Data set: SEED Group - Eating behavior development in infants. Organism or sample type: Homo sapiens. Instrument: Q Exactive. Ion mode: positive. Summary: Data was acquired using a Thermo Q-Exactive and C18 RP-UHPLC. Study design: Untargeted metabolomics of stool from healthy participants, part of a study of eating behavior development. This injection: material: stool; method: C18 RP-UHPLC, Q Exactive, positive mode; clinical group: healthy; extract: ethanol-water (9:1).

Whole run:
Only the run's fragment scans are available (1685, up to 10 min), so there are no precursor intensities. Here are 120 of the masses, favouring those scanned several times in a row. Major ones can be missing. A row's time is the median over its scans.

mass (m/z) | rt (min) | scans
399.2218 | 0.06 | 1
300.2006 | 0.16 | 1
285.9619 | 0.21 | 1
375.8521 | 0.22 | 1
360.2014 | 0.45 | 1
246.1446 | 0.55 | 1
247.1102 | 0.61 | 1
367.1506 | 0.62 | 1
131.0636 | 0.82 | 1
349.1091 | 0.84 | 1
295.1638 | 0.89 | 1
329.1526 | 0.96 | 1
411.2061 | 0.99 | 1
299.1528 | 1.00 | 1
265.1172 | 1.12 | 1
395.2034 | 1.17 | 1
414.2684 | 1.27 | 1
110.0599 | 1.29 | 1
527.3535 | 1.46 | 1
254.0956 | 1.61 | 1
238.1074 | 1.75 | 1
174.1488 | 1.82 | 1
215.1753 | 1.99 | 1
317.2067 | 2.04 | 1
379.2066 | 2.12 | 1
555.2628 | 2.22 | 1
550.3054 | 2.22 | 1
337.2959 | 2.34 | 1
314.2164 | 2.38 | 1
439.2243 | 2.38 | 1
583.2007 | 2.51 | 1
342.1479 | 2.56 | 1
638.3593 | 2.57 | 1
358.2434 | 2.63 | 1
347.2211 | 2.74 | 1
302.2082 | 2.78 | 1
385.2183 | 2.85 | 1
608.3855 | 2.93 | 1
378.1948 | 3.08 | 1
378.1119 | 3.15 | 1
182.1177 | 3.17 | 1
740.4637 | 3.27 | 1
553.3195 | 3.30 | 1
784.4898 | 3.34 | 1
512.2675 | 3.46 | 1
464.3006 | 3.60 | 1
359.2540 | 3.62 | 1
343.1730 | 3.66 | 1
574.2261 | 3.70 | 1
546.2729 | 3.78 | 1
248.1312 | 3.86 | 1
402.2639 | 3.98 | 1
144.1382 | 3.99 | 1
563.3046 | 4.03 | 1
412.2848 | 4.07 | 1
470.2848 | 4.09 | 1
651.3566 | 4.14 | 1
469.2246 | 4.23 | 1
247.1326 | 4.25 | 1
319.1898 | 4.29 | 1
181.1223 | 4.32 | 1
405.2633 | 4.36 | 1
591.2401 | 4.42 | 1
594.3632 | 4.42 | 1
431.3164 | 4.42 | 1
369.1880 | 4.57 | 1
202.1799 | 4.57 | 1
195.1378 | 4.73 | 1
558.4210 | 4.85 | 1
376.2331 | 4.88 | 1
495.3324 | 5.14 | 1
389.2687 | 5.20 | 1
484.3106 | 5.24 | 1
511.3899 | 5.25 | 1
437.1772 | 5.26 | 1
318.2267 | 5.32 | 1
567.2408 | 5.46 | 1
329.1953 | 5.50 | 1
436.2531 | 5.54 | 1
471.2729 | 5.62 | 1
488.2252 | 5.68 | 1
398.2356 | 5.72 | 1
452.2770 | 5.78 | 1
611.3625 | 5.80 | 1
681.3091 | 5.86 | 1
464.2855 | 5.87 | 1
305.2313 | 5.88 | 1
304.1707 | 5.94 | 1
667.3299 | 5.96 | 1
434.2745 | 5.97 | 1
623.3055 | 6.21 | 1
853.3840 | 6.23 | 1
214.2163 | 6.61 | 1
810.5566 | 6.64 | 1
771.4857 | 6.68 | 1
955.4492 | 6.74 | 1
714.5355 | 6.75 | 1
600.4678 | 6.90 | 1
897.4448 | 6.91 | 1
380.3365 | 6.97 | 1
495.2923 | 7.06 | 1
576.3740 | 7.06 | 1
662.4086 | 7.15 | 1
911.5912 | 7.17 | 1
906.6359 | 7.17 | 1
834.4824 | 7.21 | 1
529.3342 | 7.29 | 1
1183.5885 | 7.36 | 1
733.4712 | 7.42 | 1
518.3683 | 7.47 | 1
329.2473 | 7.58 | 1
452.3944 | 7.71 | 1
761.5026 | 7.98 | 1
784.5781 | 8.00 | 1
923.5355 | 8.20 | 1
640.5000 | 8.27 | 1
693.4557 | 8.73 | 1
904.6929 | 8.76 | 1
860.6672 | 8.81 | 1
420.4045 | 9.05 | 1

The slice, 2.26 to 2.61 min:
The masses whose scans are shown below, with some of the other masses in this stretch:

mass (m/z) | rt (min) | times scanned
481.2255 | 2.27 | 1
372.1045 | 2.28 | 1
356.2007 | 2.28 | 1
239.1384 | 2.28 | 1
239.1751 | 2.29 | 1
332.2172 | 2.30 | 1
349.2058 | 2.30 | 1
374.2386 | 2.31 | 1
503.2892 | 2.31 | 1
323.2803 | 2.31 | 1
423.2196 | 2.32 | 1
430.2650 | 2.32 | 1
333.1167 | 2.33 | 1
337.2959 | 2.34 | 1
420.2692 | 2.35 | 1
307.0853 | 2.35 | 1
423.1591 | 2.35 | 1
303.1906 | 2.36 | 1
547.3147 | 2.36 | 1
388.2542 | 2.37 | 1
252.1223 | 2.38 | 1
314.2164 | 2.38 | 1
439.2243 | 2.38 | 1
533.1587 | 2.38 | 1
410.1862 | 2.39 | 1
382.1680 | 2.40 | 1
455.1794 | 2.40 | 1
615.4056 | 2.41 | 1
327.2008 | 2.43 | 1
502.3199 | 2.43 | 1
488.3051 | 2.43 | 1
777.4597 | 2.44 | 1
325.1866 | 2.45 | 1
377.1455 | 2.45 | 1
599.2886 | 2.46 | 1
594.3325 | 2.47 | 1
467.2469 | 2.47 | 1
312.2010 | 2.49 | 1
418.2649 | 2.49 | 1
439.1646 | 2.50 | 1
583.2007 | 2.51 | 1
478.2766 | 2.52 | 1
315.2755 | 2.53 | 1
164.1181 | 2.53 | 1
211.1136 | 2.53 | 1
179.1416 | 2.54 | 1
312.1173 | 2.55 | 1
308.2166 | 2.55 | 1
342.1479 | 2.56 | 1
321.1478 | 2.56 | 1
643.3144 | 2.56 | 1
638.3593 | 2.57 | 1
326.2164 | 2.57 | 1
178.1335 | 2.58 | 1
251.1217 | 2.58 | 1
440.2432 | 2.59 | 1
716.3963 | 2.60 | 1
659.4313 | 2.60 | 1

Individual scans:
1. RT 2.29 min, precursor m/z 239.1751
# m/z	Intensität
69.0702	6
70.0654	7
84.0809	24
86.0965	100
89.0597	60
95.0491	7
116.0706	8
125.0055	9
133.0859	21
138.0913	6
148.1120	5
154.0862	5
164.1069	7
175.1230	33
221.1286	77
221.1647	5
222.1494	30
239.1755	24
Ion formula C13H23N2O2+; adduct and structure open.

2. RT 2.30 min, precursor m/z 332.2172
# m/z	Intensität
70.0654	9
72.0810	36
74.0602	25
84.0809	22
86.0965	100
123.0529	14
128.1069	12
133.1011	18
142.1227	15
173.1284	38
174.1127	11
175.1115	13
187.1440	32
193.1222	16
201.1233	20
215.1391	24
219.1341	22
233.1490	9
Likely formula C15H29N3O5 ([M+H]+, ion C15H30N3O5+).
Candidates for C15H29N3O5 [M+H]+, with the chance of each: Leu-Thr-Val, CC(C)CC(N)C(=O)NC(C(=O)NC(C(=O)O)C(C)C)C(C)O, p=0.07 | Val-Thr-Leu, CC(C)CC(NC(=O)C(NC(=O)C(N)C(C)C)C(C)O)C(=O)O, p=0.07 | something else, p=0.86

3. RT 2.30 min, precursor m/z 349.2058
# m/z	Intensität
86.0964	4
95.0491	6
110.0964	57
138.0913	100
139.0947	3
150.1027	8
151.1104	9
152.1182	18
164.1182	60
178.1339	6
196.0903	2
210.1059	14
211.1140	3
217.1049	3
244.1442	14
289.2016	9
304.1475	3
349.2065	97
By mass alone: 164.1182 C9H14N3+, 152.1182 C8H14N3+, 150.1027 C8H12N3+, 138.0913 C8H12NO+, 110.0964 C7H12N+. Formula candidates: C18H29N4OS+, score 0.10. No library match.

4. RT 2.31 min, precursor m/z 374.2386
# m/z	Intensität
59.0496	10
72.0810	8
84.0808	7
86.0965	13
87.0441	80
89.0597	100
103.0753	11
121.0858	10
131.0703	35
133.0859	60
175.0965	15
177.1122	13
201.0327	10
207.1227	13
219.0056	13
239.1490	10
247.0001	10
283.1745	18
Likely formula C15H32O9 ([M+NH4]+, ion C15H36NO9+). Class: Organooxygen compounds.
Candidates for C15H32O9 [M+NH4]+, with the chance of each: OCCOCCOCCOCCOCCOCCOCC(O)CO, p=0.16 | something else, p=0.84

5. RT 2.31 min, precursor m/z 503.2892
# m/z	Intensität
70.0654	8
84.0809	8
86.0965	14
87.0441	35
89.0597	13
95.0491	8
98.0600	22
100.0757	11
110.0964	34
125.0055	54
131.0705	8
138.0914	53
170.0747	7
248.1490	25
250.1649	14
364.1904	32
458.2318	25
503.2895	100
Mass differences fit C2H7N to 458.2318. Best ion formula, uncertain: C21H44NO12+. What was isolated is the M+1 isotope of that ion.

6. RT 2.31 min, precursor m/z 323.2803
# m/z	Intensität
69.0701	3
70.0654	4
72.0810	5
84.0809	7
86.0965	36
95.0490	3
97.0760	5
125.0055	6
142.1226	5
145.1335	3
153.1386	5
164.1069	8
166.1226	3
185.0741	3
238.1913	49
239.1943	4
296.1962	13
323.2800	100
By mass alone: 164.1069 C10H14NO+, 97.0760 C5H9N2+, 86.0965 C5H12N+, 84.0809 C5H10N+, 72.0810 C4H10N+. Formula candidates: C18H35N4O+, score 0.22. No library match.

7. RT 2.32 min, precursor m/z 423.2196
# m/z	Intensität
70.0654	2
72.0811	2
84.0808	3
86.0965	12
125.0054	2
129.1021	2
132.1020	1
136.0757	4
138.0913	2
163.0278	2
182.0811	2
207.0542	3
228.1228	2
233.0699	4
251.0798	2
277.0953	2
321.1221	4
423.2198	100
By mass alone: 138.0913 C8H12NO+, 136.0757 C8H10NO+, 86.0965 C5H12N+, 84.0808 C5H10N+, 72.0811 C4H10N+. No confident formula. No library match.

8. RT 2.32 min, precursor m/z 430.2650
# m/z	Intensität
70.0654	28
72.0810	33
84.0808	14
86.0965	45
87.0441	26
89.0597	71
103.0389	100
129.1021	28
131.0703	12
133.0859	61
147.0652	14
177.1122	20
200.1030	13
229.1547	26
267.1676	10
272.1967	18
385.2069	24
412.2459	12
Ion formula C18H40NO10+; adduct and structure open.

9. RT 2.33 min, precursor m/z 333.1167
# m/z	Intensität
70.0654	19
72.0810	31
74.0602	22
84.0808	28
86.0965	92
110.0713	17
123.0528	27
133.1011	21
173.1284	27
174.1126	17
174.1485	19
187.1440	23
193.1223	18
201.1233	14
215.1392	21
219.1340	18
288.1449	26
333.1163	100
By mass alone: 86.0965 C5H12N+, 84.0808 C5H10N+, 74.0602 C3H8NO+, 72.0810 C4H10N+, 70.0654 C4H8N+. Formula candidates: C13H18N4NaO5+, score 0.13. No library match.

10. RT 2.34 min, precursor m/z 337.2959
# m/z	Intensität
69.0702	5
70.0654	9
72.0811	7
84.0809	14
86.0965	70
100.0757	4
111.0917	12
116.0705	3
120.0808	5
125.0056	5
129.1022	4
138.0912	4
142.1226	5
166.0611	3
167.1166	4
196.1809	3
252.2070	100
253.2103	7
By mass alone: 111.0917 C6H11N2+, 86.0965 C5H12N+, 84.0809 C5H10N+, 72.0811 C4H10N+, 70.0654 C4H8N+. Formula candidates: C19H37N4O+, score 0.38. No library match.

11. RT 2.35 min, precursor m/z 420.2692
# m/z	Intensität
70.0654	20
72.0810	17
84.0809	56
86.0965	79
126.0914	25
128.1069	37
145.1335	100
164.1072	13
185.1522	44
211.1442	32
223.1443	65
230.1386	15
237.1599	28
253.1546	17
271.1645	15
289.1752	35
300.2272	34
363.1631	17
By mass alone: 145.1335 C7H17N2O+, 128.1069 C7H14NO+, 126.0914 C7H12NO+, 86.0965 C5H12N+, 84.0809 C5H10N+. No confident formula. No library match.

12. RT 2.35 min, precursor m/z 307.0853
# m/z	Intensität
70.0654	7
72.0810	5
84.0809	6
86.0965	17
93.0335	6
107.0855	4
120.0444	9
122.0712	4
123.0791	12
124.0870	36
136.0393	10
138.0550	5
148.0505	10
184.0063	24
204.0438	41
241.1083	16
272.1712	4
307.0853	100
Tentatively Cc1cc(C)nc(NS(=O)(=O)c2ccc(NC=O)cc2)n1 or a related isomer (C13H14N4O3S, [M+H]+). Class: Benzene and substituted derivatives.
Candidates for C13H14N4O3S [M+H]+, with the chance of each: Cc1cc(C)nc(NS(=O)(=O)c2ccc(NC=O)cc2)n1, p=0.41 | formylsulfamethin, Cc1cc(NS(=O)(=O)c2ccc(NC=O)cc2)nc(C)n1, p=0.08 | C=Nc1ccc(S(=O)(=O)Nc2nc(C)cc(C)n2)cc1O (in silico), p=0.03 | something else, p=0.48

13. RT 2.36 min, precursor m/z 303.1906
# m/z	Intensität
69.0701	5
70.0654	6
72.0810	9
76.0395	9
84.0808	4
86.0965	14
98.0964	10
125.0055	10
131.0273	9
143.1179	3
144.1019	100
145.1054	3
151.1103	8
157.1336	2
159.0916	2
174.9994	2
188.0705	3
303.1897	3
Likely formula C14H26N2O5 ([M+H]+, ion C14H27N2O5+). Class: Carboxylic acids and derivatives.

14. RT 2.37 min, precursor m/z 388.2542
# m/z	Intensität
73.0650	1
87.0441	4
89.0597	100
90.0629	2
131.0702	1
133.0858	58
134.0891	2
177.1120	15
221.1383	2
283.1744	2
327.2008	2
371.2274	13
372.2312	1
Best structure, with high confidence: Octaethylene glycol, OCCOCCOCCOCCOCCOCCOCCOCCO (C16H34O9, [M+NH4]+). Class: Organooxygen compounds.
Candidates for C16H34O9 [M+NH4]+, with the chance of each: Octaethylene glycol, OCCOCCOCCOCCOCCOCCOCCOCCO, p=0.90 | something else, p=0.10

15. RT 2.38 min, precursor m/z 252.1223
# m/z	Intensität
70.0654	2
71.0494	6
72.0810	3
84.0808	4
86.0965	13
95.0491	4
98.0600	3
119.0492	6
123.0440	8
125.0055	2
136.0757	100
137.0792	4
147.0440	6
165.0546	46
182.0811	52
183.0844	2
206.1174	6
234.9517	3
Peaks explained: 182.0811 C9H12NO3+, 165.0546 C9H9O3+, 136.0757 C8H10NO+. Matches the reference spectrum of Tyr-C4:0. Formula C13H17NO4, ion [M+H]+, structure CCCC(=O)NC(Cc1ccc(O)cc1)C(=O)O.

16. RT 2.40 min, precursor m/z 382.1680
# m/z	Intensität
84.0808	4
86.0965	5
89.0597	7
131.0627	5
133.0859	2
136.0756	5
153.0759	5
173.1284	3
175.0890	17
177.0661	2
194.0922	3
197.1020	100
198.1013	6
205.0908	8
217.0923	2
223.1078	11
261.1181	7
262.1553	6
By mass alone: 153.0759 C5H13O5+, 89.0597 C4H9O2+. No confident formula. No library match.

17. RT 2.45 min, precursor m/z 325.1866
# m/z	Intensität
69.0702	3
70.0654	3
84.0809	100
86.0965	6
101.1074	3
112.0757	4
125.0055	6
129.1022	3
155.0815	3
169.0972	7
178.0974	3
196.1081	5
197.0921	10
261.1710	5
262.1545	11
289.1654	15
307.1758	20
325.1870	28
Likely formula C15H24N4O4 ([M+H]+, ion C15H25N4O4+). Class: Carboxylic acids and derivatives.
Candidates for C15H24N4O4 [M+H]+, with the chance of each: CC(C)Cc1cc(C(=O)NC(CCCCN)C(=O)O)nc(=O)[nH]1 (in silico), p=0.11 | something else, p=0.89

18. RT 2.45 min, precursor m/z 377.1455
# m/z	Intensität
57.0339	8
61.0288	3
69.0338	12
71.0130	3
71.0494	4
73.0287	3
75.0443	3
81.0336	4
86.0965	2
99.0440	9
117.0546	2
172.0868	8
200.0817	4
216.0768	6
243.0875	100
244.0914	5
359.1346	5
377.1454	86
Neutral formula C17H20N4O6 ([M+H]+); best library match Riboflavin, SMILES Cc1cc2nc3c(O)nc(=O)nc-3n(CC(O)C(O)C(O)CO)c2cc1C. Stereochemistry is not determined. Compound class: Organoheterocyclic compounds / Pteridines and derivatives.

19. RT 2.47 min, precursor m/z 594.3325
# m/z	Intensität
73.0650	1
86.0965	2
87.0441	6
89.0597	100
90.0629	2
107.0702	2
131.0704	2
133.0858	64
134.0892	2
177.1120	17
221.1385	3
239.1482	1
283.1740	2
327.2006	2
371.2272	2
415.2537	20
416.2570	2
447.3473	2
Likely formula C24H48O15 ([M+NH4]+, ion C24H52NO15+). Class: Organooxygen compounds.
Candidates for C24H48O15 [M+NH4]+, with the chance of each: OCCOCCOCCOCCOCCOCCOCCOCCOCCOC1OC(CO)C(O)C(O)C1O (in silico), p=0.21 | something else, p=0.79

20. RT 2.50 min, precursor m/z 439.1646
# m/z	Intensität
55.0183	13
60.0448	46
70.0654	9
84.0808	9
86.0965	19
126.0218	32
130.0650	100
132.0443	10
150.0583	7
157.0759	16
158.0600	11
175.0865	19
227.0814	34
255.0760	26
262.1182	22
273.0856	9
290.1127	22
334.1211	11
Assigned product ions: 130.0650 C9H8N+, 60.0448 C2H6NO+. Likely formula C19H26N4O6S ([M+H]+, ion C19H27N4O6S+). Class: Carboxylic acids and derivatives.
Candidates for C19H26N4O6S [M+H]+, with the chance of each: CSCCC(NC(=O)C(CC1(O)C=Nc2ccccc21)NC(=O)C(N)CO)C(=O)O (in silico), p=0.12 | something else, p=0.88

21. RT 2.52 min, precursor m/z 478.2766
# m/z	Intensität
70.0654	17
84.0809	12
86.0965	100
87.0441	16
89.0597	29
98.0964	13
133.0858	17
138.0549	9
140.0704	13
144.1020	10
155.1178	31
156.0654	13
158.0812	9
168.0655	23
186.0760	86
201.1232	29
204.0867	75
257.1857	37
By mass alone: 168.0655 C8H10NO3+, 155.1178 C8H15N2O+, 89.0597 C4H9O2+, 86.0965 C5H12N+, 70.0654 C4H8N+. No confident formula. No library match.

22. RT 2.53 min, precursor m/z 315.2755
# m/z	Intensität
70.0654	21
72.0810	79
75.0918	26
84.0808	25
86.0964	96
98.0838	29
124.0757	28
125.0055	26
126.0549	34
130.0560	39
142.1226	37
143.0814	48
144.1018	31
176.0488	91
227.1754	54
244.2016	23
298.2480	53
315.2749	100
Mass differences fit NH3 to 298.2480. By mass alone: 144.1018 C7H14NO2+, 143.0814 C6H11N2O2+, 142.1226 C8H16NO+, 86.0964 C5H12N+, 72.0810 C4H10N+. No confident formula. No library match.

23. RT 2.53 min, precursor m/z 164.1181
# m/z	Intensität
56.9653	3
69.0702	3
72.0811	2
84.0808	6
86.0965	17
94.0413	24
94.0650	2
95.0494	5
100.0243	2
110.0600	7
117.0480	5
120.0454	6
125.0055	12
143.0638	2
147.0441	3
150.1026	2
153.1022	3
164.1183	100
By mass alone: 95.0494 C6H7O+, 94.0650 C6H8N+, 84.0808 C5H10N+, 72.0811 C4H10N+, 69.0702 C5H9+. No confident formula. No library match.

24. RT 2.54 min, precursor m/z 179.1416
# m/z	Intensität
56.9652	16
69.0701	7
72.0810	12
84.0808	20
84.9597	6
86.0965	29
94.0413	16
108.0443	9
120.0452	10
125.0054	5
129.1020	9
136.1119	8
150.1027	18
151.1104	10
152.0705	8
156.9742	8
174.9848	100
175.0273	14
Mass differences fit C2H4 to 151.1104. By mass alone: 150.1027 C8H12N3+, 136.1119 C9H14N+, 69.0701 C5H9+. No confident formula. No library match.

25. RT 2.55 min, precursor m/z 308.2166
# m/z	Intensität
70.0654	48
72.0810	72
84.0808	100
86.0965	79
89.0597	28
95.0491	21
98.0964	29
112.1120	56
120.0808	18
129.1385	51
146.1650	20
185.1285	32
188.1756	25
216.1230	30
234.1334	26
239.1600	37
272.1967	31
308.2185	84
Mass differences fit 2 H2O to 272.1967, C6H10O5 to 146.1650. Assigned ions: 129.1385 C7H17N2+, 112.1120 C7H14N+, 86.0965 C5H12N+, 84.0808 C5H10N+, 72.0810 C4H10N+, 70.0654 C4H8N+. Best ion formula, uncertain: C13H30N3O5+.

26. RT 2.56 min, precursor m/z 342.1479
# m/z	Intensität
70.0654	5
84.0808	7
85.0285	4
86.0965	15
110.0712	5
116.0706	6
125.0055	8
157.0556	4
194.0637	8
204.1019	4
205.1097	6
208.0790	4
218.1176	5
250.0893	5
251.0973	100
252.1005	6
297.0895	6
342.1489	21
By mass alone: 116.0706 C5H10NO2+, 110.0712 C5H8N3+, 86.0965 C5H12N+, 84.0808 C5H10N+. Formula candidates: C15H24N3O4S+, score 0.49. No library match.

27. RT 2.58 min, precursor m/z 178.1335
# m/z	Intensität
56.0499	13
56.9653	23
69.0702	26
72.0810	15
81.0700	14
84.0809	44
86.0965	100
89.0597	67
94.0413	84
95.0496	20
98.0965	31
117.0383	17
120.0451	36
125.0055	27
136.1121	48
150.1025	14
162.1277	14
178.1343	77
Mass differences fit C2H4 to 150.1025. Assigned ions: 136.1121 C9H14N+, 98.0965 C6H12N+, 86.0965 C5H12N+, 84.0809 C5H10N+. Best ion formula, uncertain: C10H16N3+.

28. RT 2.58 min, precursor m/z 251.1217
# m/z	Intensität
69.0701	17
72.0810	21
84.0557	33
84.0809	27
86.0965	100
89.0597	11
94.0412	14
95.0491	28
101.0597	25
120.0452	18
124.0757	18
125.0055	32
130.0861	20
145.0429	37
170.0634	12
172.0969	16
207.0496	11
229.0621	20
By mass alone: 95.0491 C6H7O+, 86.0965 C5H12N+, 84.0809 C5H10N+, 84.0557 C3H6N3+, 72.0810 C4H10N+. No confident formula. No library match.

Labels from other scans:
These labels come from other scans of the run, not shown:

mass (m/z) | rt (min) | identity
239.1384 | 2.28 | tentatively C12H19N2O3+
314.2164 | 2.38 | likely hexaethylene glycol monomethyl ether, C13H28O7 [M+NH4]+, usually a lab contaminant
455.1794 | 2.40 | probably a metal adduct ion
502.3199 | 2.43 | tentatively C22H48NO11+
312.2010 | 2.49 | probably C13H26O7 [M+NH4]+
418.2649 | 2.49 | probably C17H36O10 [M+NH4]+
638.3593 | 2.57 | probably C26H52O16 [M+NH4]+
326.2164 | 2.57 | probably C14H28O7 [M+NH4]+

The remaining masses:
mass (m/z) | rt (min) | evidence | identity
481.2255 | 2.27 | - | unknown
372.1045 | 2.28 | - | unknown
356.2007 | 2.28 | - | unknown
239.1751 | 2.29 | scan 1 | C13H23N2O2+
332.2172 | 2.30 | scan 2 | probably C15H29N3O5 [M+H]+
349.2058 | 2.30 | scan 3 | unknown
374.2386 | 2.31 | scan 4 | probably C15H32O9 [M+NH4]+
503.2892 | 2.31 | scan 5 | perhaps an isotope peak of C21H44NO12+
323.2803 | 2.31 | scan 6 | unknown
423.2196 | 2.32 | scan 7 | unknown
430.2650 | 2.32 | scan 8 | C18H40NO10+
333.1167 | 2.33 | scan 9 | unknown
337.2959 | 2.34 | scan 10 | unknown
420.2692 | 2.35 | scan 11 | unknown
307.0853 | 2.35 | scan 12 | tentatively Cc1cc(C)nc(NS(=O)(=O)c2ccc(NC=O)cc2)n1 or an isomer, C13H14N4O3S [M+H]+
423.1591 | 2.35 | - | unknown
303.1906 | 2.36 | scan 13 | probably C14H26N2O5 [M+H]+
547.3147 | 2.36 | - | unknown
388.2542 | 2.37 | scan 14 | Octaethylene glycol, C16H34O9 [M+NH4]+, usually a lab contaminant
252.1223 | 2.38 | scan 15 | putatively Tyr-C4:0, C13H17NO4 [M+H]+
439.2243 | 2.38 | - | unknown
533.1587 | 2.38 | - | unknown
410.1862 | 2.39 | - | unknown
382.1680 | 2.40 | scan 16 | unknown
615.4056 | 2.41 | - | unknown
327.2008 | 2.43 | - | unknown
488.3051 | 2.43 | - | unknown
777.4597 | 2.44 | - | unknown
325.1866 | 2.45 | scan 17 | probably C15H24N4O4 [M+H]+
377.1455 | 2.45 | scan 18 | putatively Riboflavin, C17H20N4O6 [M+H]+
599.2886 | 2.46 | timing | probably [M+Na]+ of the molecule that gives 594.3325 (C24H48O15)
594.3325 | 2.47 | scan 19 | probably C24H48O15 [M+NH4]+
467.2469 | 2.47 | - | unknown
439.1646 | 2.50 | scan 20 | probably C19H26N4O6S [M+H]+
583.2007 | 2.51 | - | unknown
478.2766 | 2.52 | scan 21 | unknown
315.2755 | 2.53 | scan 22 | unknown
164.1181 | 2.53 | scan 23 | unknown
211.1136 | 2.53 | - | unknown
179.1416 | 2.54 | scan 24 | unknown
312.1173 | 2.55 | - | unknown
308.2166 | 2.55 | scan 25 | tentatively C13H30N3O5+
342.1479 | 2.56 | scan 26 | unknown
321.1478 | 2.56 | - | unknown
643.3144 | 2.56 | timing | probably [M+Na]+ of the molecule that gives 638.3593 (C26H52O16)
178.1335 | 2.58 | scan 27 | tentatively C10H16N3+
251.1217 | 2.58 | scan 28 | unknown
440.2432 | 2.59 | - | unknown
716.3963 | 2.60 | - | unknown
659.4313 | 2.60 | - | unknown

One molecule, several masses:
- At 2.47 min, 2 masses probably come from one molecule, C24H48O15: 594.3325 [M+NH4]+ and 599.2886 [M+Na]+.
- At 2.57 min, 2 masses probably come from one molecule, C26H52O16: 638.3593 [M+NH4]+ and 643.3144 [M+Na]+.